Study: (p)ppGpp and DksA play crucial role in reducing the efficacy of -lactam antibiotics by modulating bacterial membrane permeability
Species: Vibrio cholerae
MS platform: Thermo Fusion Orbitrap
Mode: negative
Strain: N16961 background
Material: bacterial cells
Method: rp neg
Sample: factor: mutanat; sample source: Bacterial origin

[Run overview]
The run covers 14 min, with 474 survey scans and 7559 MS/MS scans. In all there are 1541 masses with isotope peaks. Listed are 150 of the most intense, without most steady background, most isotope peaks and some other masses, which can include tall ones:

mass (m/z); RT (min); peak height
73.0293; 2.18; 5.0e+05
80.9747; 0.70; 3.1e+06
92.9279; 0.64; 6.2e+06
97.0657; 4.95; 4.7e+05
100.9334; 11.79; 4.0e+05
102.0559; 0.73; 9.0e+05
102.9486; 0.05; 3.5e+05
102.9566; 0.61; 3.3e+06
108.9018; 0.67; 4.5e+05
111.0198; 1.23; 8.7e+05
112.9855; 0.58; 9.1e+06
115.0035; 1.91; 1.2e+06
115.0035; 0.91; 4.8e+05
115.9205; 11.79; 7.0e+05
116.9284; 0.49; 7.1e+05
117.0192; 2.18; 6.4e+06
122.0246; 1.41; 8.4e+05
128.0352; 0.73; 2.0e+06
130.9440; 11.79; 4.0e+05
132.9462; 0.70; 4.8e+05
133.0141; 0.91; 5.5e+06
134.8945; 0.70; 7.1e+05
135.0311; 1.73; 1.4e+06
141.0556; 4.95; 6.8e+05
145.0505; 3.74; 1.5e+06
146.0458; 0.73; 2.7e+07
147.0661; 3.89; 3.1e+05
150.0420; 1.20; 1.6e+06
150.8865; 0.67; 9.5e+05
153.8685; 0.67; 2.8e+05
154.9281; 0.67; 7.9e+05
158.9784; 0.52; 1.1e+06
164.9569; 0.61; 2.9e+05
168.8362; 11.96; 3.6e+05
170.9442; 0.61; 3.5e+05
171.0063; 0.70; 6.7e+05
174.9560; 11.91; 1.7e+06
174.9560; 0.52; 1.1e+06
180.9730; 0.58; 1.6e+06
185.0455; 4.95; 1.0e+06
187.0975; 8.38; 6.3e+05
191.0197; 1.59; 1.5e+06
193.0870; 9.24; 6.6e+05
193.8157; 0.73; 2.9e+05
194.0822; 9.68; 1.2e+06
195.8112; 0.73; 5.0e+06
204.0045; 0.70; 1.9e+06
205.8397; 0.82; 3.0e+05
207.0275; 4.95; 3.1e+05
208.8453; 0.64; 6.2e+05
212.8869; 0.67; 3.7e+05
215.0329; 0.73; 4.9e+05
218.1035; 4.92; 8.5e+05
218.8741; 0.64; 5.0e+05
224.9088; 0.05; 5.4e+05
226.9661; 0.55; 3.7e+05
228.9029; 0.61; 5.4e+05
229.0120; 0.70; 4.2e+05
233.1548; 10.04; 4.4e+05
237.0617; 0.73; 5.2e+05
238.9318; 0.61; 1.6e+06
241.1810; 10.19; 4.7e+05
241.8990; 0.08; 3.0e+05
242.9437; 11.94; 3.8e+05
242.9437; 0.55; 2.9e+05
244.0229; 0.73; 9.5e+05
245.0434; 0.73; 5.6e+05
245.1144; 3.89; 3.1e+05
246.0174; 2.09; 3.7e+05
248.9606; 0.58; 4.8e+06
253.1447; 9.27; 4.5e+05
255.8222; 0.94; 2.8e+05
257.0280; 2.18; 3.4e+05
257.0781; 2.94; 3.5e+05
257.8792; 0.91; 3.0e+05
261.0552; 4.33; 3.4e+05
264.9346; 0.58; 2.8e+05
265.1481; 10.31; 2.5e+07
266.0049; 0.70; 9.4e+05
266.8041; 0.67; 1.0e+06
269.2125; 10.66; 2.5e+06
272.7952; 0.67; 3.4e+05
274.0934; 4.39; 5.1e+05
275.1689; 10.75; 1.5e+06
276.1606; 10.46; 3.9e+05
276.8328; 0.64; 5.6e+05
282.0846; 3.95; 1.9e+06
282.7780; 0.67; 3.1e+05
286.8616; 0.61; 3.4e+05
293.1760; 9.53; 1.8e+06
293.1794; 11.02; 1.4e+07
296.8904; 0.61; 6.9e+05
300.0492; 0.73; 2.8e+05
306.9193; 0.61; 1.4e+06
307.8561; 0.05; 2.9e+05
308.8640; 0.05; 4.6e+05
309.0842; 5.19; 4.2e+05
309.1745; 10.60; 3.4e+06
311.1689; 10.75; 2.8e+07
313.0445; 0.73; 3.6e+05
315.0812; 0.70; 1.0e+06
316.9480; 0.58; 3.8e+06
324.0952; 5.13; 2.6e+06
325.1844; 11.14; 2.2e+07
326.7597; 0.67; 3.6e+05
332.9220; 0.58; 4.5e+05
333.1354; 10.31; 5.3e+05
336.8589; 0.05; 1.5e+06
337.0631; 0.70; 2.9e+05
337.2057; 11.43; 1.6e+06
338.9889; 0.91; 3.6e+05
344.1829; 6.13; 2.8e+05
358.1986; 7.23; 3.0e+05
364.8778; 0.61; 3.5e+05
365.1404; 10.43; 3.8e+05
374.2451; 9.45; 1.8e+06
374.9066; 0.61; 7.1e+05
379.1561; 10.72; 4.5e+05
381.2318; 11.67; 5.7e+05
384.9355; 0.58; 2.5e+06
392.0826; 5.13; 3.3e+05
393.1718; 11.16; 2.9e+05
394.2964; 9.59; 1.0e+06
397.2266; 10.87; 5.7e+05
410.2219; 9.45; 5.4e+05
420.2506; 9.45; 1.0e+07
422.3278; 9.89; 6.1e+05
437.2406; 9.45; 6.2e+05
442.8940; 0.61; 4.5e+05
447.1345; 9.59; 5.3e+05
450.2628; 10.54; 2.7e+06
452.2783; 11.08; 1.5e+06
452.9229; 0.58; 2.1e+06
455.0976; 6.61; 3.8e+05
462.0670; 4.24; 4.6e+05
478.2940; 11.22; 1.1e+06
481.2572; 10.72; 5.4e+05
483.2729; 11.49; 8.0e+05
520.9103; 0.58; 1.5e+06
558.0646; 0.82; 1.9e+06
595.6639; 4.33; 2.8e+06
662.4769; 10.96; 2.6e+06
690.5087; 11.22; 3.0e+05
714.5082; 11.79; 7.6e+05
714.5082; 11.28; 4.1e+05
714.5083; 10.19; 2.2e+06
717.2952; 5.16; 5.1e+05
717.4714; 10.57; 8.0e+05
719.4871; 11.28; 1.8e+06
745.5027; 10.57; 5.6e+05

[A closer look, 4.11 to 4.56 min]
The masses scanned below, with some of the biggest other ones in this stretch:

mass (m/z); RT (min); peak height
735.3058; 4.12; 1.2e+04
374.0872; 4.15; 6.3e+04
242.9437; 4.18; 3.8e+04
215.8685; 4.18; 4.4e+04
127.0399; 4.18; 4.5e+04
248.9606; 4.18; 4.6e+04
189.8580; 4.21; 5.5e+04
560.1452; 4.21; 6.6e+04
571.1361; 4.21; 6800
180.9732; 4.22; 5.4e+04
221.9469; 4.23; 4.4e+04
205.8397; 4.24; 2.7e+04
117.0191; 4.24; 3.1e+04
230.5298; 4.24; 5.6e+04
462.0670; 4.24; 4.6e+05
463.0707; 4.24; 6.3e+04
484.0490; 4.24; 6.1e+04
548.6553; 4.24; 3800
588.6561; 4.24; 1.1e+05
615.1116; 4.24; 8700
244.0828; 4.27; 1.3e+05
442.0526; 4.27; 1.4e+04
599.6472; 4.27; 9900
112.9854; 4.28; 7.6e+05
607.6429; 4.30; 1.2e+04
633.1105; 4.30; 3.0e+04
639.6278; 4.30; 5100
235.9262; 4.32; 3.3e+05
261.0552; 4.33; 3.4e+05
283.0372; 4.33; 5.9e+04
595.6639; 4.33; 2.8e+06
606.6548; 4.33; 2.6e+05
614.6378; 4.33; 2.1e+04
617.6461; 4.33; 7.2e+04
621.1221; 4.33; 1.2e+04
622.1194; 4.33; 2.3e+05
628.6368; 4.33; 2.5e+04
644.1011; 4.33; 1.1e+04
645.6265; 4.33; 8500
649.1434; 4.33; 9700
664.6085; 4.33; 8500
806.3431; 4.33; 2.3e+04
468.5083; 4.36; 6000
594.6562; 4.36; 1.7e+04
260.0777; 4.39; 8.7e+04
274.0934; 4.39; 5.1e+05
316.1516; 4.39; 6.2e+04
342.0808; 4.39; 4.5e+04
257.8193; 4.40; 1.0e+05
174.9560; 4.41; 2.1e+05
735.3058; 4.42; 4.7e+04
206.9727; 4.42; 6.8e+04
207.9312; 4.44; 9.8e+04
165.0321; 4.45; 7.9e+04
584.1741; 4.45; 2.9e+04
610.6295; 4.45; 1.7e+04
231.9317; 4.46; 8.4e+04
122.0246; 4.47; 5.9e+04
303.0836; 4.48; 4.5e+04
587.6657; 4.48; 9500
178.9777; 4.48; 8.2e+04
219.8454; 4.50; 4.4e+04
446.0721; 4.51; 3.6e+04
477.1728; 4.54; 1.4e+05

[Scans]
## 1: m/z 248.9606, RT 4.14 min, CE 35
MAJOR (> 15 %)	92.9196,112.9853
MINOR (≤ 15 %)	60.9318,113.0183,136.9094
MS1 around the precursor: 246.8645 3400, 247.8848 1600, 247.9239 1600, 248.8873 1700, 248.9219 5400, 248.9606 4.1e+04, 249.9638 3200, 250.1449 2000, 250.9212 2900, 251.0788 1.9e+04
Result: Reads as inorganic or metal-containing ion. A better scan would help confirm this. Confidence 0.78.

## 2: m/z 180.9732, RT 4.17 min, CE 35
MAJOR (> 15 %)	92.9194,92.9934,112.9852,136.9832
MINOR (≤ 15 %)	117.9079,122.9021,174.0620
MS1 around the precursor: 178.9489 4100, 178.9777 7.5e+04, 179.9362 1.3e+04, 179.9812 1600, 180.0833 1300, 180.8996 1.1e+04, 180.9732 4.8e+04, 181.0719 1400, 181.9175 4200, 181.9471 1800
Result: [M-H+HCOONa]- of C2HF3O2, probably Trifluoroacetic acid, O=C(O)C(F)(F)F. This ion alone may not settle the call. Confidence 0.74.
Peak assignments:
136.9832: C2HF3NaO2- (loss of CO2)
112.9852: C2F3O2- (loss of CHNaO2)

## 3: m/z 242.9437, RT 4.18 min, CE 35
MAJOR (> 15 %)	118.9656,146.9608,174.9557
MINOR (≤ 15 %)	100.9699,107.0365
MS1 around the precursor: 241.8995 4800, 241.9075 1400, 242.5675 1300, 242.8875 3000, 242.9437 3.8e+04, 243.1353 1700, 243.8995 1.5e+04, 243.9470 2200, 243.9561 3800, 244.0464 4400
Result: Reads as inorganic or metal-containing ion. A better scan would help confirm this. Confidence 0.78.

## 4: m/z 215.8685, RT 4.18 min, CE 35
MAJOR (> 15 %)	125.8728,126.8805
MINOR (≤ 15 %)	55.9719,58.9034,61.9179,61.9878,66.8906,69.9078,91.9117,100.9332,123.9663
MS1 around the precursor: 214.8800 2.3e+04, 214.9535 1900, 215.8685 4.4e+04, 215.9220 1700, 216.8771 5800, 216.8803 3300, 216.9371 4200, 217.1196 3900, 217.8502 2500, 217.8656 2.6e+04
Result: Reads as inorganic or metal-containing ion. Confidence 0.80.

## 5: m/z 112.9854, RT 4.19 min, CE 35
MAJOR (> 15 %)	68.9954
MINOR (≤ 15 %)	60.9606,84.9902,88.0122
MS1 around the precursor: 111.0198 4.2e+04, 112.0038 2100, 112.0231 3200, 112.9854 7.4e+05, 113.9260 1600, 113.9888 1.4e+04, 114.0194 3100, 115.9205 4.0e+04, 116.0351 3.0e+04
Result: [M-H]- of C2HF3O2; best candidate, uncertain: Trifluoroacetic acid, O=C(O)C(F)(F)F. Confidence 0.60.
Candidates for C2HF3O2 [M-H]-, with the chance of each:
Trifluoroacetic acid, O=C(O)C(F)(F)F: 0.60
none of these: 0.40
Peak assignments:
84.9902: CF3O- (loss of CO)
68.9954: CF3- (loss of CO2)

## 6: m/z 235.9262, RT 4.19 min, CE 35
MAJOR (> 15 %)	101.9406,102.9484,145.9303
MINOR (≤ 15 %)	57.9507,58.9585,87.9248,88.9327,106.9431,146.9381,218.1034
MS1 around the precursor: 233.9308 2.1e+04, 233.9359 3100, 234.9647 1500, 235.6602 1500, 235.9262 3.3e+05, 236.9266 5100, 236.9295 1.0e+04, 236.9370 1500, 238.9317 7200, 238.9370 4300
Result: Reads as inorganic or metal-containing ion. Confidence 0.80.

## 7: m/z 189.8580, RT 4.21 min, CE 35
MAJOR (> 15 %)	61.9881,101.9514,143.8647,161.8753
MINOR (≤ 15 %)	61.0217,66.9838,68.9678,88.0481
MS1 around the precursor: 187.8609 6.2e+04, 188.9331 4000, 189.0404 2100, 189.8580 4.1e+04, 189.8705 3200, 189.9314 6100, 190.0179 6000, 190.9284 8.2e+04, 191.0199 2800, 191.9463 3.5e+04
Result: Reads as inorganic or metal-containing ion. A better scan would help confirm this. Confidence 0.78.

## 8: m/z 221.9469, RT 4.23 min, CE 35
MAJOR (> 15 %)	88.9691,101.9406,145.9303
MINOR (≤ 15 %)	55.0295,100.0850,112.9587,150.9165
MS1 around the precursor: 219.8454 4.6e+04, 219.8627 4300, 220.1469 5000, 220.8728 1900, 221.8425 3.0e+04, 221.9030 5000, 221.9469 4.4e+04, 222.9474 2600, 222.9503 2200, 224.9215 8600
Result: Reads as inorganic or metal-containing ion. Confidence 0.80.

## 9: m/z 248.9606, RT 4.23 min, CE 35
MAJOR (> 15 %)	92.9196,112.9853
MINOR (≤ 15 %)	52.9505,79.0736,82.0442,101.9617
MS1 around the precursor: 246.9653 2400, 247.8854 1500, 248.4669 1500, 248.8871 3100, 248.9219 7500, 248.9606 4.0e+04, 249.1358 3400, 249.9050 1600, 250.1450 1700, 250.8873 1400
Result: Reads as inorganic or metal-containing ion. Confidence 0.65.

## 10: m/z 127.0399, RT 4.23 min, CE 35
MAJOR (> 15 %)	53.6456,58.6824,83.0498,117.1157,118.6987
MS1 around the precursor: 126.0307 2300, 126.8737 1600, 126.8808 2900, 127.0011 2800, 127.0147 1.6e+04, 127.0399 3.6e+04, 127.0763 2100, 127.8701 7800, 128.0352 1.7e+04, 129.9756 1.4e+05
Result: Ion formula probably C6H7O3-. A better scan would help confirm this. Much of the strong signal is not assigned to this ion.

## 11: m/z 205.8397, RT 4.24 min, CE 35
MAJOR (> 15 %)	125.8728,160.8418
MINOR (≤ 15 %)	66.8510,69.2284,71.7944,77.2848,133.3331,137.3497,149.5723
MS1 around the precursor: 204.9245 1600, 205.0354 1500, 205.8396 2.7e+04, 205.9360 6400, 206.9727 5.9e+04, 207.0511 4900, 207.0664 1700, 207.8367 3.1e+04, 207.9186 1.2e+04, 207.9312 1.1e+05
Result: Reads as inorganic or metal-containing ion. Confidence 0.80.

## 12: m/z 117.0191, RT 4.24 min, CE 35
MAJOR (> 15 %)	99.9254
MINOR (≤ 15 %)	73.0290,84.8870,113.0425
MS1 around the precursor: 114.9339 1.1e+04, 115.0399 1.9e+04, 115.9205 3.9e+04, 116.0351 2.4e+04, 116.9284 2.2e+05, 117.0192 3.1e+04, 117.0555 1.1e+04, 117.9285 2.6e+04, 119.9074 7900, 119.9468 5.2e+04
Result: Ion formula probably C4H5O4-. A better scan would help confirm this. Much of the strong signal is not assigned to this ion. The spectrum may be mixed.

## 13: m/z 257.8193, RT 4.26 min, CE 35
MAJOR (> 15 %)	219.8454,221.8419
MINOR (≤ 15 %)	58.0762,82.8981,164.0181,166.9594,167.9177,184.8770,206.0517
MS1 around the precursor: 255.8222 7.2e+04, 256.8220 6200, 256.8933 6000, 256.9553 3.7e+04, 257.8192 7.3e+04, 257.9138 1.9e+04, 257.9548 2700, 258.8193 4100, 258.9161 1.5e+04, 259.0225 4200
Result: Reads as inorganic or metal-containing ion. Confidence 0.80.

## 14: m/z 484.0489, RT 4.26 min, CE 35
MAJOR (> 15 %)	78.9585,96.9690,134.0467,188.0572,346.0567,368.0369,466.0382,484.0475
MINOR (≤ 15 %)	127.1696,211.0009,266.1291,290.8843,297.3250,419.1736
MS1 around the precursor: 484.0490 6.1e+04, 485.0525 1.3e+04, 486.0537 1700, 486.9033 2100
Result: Ion formula probably C14H16N5NaO11P-. Confidence 0.73. Likely class: Purine nucleotides. This ion alone may not settle the call.
Peak assignments:
484.0475: precursor
466.0382: C14H14N5NaO10P- (loss of H2O)
346.0567: C13H14N3NaO5P- (loss of CH2N2O6)
96.9690: H2O4P-
78.9585: O3P-

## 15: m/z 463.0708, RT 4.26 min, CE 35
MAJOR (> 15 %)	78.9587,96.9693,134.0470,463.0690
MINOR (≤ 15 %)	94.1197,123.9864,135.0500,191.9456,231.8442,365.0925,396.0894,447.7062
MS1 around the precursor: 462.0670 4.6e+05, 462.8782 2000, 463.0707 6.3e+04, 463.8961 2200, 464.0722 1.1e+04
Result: [M-H]- of C14H18N5O11P, probably N(6)-(1,2-dicarboxyethyl)-AMP, O=C(O)CC(Nc1ncnc2c1ncn2C1OC(COP(=O)(O)O)C(O)C1O)C(=O)O. Confidence 0.86. Likely class: Purine nucleotides. What was isolated is the M+1 isotope of that ion.

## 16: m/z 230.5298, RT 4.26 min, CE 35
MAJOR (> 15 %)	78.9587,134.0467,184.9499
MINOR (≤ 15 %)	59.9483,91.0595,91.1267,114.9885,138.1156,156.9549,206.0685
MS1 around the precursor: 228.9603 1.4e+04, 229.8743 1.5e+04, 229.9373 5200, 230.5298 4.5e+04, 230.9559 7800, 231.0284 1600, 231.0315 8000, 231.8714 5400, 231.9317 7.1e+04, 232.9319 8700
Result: Reads as multiply charged ion. This ion alone may not settle the call. Confidence 0.90.

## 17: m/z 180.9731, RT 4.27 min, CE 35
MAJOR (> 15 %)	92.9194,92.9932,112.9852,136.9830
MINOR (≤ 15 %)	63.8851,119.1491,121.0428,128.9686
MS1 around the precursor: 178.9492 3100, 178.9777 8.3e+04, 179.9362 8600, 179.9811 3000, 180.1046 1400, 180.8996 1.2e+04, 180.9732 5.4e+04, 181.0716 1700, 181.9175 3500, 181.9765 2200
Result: Reads as inorganic or metal-containing ion. Confidence 0.80.

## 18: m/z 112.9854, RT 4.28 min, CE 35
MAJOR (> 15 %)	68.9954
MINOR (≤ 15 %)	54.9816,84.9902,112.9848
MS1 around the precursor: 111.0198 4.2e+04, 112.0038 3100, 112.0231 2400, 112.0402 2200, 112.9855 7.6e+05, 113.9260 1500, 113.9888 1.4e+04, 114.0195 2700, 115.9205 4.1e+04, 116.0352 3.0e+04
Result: [M-H]- of C2HF3O2; best candidate, uncertain: Trifluoroacetic acid, O=C(O)C(F)(F)F. Confidence 0.51. Likely class: Carboxylic acids and derivatives.
Candidates for C2HF3O2 [M-H]-, with the chance of each:
Trifluoroacetic acid, O=C(O)C(F)(F)F: 0.51
none of these: 0.49
Peak assignments:
112.9848: precursor
68.9954: CF3- (loss of CO2)

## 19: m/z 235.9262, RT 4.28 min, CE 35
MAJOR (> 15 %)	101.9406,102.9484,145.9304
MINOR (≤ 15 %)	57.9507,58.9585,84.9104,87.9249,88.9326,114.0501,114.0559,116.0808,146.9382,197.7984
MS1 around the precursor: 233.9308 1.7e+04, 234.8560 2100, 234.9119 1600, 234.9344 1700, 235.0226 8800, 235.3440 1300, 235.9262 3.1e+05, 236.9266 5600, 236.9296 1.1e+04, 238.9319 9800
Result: Reads as inorganic or metal-containing ion. Confidence 0.80.

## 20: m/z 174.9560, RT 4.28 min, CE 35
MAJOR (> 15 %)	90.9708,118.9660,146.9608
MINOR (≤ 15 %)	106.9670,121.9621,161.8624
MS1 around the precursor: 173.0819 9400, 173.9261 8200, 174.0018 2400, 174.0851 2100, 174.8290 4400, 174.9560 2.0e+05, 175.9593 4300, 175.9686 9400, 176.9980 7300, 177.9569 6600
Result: Likely calcium adduct ion: CaC3H3O6-. Confidence 0.89.

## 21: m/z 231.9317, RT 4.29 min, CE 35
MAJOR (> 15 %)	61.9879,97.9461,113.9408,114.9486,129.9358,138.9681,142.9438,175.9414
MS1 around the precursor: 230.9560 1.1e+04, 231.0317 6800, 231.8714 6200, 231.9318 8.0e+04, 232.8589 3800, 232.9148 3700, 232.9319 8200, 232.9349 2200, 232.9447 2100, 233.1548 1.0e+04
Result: Reads as inorganic or metal-containing ion. Confidence 0.80.

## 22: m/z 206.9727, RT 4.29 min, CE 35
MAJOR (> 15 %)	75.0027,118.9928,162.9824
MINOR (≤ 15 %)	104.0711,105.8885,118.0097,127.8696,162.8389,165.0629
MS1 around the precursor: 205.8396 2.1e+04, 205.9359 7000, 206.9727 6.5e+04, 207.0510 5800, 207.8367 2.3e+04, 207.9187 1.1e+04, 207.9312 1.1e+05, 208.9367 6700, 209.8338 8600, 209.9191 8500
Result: Reads as inorganic or metal-containing ion. A better scan would help confirm this. Confidence 0.78.

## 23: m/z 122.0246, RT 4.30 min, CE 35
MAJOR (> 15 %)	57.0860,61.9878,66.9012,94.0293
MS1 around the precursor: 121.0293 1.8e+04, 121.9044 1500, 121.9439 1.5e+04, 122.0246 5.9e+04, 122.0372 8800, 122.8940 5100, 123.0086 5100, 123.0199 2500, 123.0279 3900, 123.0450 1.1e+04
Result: Ion formula probably C6H4NO2-. A better scan would help confirm this. Much of the strong signal is not assigned to this ion.

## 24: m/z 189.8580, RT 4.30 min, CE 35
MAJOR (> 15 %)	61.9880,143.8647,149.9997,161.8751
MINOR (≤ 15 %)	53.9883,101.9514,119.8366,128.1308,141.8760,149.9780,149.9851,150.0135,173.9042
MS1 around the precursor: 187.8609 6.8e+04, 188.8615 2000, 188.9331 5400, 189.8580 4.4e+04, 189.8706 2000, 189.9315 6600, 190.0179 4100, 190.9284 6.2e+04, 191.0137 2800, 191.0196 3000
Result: Reads as inorganic or metal-containing ion. Confidence 0.80.

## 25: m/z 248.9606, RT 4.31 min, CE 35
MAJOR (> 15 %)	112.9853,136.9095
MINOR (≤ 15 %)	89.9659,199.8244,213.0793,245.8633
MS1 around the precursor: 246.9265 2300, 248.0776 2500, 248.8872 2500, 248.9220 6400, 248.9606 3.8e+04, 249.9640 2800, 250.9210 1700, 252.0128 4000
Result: Reads as inorganic or metal-containing ion. Confidence 0.65.

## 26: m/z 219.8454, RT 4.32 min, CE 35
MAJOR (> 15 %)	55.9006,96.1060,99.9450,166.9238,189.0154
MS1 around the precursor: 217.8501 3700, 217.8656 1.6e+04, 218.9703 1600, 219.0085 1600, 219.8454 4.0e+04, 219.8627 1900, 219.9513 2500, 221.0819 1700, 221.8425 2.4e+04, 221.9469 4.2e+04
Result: Reads as inorganic or metal-containing ion. Confidence 0.65.

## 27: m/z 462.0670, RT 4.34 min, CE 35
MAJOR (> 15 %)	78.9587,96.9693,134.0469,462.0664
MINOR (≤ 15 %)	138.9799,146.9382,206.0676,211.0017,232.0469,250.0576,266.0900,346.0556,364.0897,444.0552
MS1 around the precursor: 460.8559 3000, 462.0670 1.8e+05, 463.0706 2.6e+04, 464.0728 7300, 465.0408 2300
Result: [M-H]- of C14H18N5O11P: N(6)-(1,2-dicarboxyethyl)-AMP, O=C(O)CC(Nc1ncnc2c1ncn2C1OC(COP(=O)(O)O)C(O)C1O)C(=O)O. Confidence 0.93. Likely class: Purine nucleotides.
Candidates for C14H18N5O11P [M-H]-, with the chance of each:
N(6)-(1,2-dicarboxyethyl)-AMP, O=C(O)CC(Nc1ncnc2c1ncn2C1OC(COP(=O)(O)O)C(O)C1O)C(=O)O: 0.93
none of these: 0.07
Peak assignments:
462.0664: precursor
444.0552: C14H15N5O10P- (loss of H2O)
364.0897: C14H14N5O7- from *CC1OC(n2cnc3c(NC(CC(=O)O)C(=O)O)ncnc32)C(O)C1O
346.0556: C10H13N5O7P- from *Nc1ncnc2c1ncn2C1OC(COP(=O)(O)O)C(O)C1O
250.0576: C9H8N5O4- from *n1cnc2c(NC(CC(=O)O)C(=O)O)ncnc21
134.0469: C5H4N5- deprotonated adenine
96.9693: H2O4P- dihydrogen phosphate
78.9587: O3P- metaphosphate

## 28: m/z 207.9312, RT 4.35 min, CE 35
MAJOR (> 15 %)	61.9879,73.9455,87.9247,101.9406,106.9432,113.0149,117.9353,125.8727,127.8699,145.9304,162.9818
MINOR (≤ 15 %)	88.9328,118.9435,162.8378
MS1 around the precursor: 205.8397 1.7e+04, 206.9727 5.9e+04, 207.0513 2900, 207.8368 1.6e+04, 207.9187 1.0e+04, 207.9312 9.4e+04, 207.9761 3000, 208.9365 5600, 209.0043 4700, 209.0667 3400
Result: Reads as inorganic or metal-containing ion. Confidence 0.80.

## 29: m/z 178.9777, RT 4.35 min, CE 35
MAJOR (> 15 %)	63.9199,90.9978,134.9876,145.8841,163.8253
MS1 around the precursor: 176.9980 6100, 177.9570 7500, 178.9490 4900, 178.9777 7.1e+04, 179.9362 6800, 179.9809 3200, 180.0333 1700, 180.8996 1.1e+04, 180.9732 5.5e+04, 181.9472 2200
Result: Reads as inorganic or metal-containing ion. Confidence 0.65.

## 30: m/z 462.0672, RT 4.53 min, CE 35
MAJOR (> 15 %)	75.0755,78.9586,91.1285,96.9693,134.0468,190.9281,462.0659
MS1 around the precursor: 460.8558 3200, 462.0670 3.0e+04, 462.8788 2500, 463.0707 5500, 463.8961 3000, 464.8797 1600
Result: Likely formula C14H18N5O11P ([M-H]-, ion C14H17N5O11P-). Confidence 0.74. Likely class: Purine nucleotides.
Candidates for C14H18N5O11P [M-H]-, with the chance of each:
N(6)-(1,2-dicarboxyethyl)-AMP, O=C(O)CC(Nc1ncnc2c1ncn2C1OC(COP(=O)(O)O)C(O)C1O)C(=O)O: 0.23
Nc1ncnc2c1ncn2C1OC(COP(=O)(O)OC(=O)C(O)CC(=O)O)C(O)C1O (in silico): 0.04
Nc1ncnc2c1ncn2C1OC(COP(=O)(O)O)C(OC(=O)C(O)CC(=O)O)C1O (in silico): 0.03
none of these: 0.70
Peak assignments:
462.0659: precursor
134.0468: C5H4N5-
96.9693: H2O4P-
78.9586: O3P-

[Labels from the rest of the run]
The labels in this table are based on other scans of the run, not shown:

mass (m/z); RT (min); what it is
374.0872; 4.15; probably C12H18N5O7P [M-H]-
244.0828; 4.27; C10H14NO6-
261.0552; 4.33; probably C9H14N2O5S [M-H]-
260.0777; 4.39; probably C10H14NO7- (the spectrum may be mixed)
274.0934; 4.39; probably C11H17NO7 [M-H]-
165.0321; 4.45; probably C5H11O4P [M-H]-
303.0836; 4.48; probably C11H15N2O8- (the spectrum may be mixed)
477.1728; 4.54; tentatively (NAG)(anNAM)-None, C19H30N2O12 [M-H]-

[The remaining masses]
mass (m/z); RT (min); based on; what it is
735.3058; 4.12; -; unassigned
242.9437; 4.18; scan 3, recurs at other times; probably an inorganic or metal-containing ion (perhaps background, or a peak's tail)
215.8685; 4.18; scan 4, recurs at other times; probably an inorganic or metal-containing ion (perhaps background, or a peak's tail)
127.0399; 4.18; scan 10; tentatively C6H7O3- (the spectrum may be mixed)
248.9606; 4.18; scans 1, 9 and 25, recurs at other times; probably an inorganic or metal-containing ion (perhaps background, or a peak's tail)
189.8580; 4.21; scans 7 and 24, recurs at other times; probably an inorganic or metal-containing ion (perhaps background, or a peak's tail)
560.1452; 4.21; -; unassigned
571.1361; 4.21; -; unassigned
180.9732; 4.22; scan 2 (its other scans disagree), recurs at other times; likely Trifluoroacetic acid, C2HF3O2 [M-H+HCOONa]-, usually a lab contaminant (perhaps background, or a peak's tail)
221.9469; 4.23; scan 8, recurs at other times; probably an inorganic or metal-containing ion (perhaps background, or a peak's tail)
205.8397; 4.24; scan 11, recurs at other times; probably an inorganic or metal-containing ion (perhaps background, or a peak's tail)
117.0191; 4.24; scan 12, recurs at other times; tentatively C4H5O4- (the spectrum may be mixed) (perhaps background, or a peak's tail)
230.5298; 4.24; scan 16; probably a multiply charged ion
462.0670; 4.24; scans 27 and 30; N(6)-(1,2-dicarboxyethyl)-AMP, C14H18N5O11P [M-H]-
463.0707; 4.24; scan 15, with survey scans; probably an isotope peak of 462.0670
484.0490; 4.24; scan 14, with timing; probably [M+Na-2H]- of the molecule that gives 462.0670 (N(6)-(1,2-dicarboxyethyl)-AMP)
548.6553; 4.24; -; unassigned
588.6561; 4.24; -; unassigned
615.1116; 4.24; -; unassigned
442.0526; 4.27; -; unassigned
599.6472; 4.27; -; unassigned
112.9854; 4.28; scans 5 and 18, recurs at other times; tentatively Trifluoroacetic acid, C2HF3O2 [M-H]-, usually a lab contaminant (perhaps background, or a peak's tail)
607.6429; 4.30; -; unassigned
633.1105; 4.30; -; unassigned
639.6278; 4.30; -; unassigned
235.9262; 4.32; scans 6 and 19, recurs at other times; probably an inorganic or metal-containing ion (perhaps background, or a peak's tail)
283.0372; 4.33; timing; probably [M+Na-2H]- of the molecule that gives 261.0552 (C9H14N2O5S)
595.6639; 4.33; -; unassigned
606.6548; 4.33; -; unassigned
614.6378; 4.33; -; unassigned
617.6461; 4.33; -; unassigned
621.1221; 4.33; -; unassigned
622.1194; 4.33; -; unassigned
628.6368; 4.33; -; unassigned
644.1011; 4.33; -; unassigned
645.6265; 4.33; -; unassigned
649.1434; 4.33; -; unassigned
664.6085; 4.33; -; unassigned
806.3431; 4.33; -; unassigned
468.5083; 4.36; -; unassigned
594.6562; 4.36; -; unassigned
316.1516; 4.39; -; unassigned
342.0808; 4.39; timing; probably [M-H+HCOONa]- of the molecule that gives 274.0934 (C11H17NO7)
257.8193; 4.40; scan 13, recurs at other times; probably an inorganic or metal-containing ion (perhaps background, or a peak's tail)
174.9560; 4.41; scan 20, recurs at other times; probably a calcium adduct ion (perhaps background, or a peak's tail)
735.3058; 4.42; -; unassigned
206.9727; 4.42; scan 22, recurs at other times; probably an inorganic or metal-containing ion (perhaps background, or a peak's tail)
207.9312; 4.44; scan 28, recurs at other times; probably an inorganic or metal-containing ion (perhaps background, or a peak's tail)
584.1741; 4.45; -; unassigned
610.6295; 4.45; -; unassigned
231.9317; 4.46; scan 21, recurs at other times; probably an inorganic or metal-containing ion (perhaps background, or a peak's tail)
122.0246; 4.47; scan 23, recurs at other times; tentatively C6H4NO2- (the spectrum may be mixed) (perhaps background, or a peak's tail)
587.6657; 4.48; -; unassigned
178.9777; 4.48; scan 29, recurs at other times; probably an inorganic or metal-containing ion (perhaps background, or a peak's tail)
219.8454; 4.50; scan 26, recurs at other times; probably an inorganic or metal-containing ion (perhaps background, or a peak's tail)
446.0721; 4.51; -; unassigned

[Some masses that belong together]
- At 4.24 min, 2 masses probably come from one molecule, N(6)-(1,2-dicarboxyethyl)-AMP (C14H18N5O11P): 462.0670 [M-H]- and 484.0490 [M+Na-2H]-.
- At 4.33 min, 2 masses probably come from one molecule, C9H14N2O5S: 261.0552 [M-H]- and 283.0372 [M+Na-2H]-.
- At 4.39 min, 2 masses probably come from one molecule, C11H17NO7: 274.0934 [M-H]- and 342.0808 [M-H+HCOONa]-.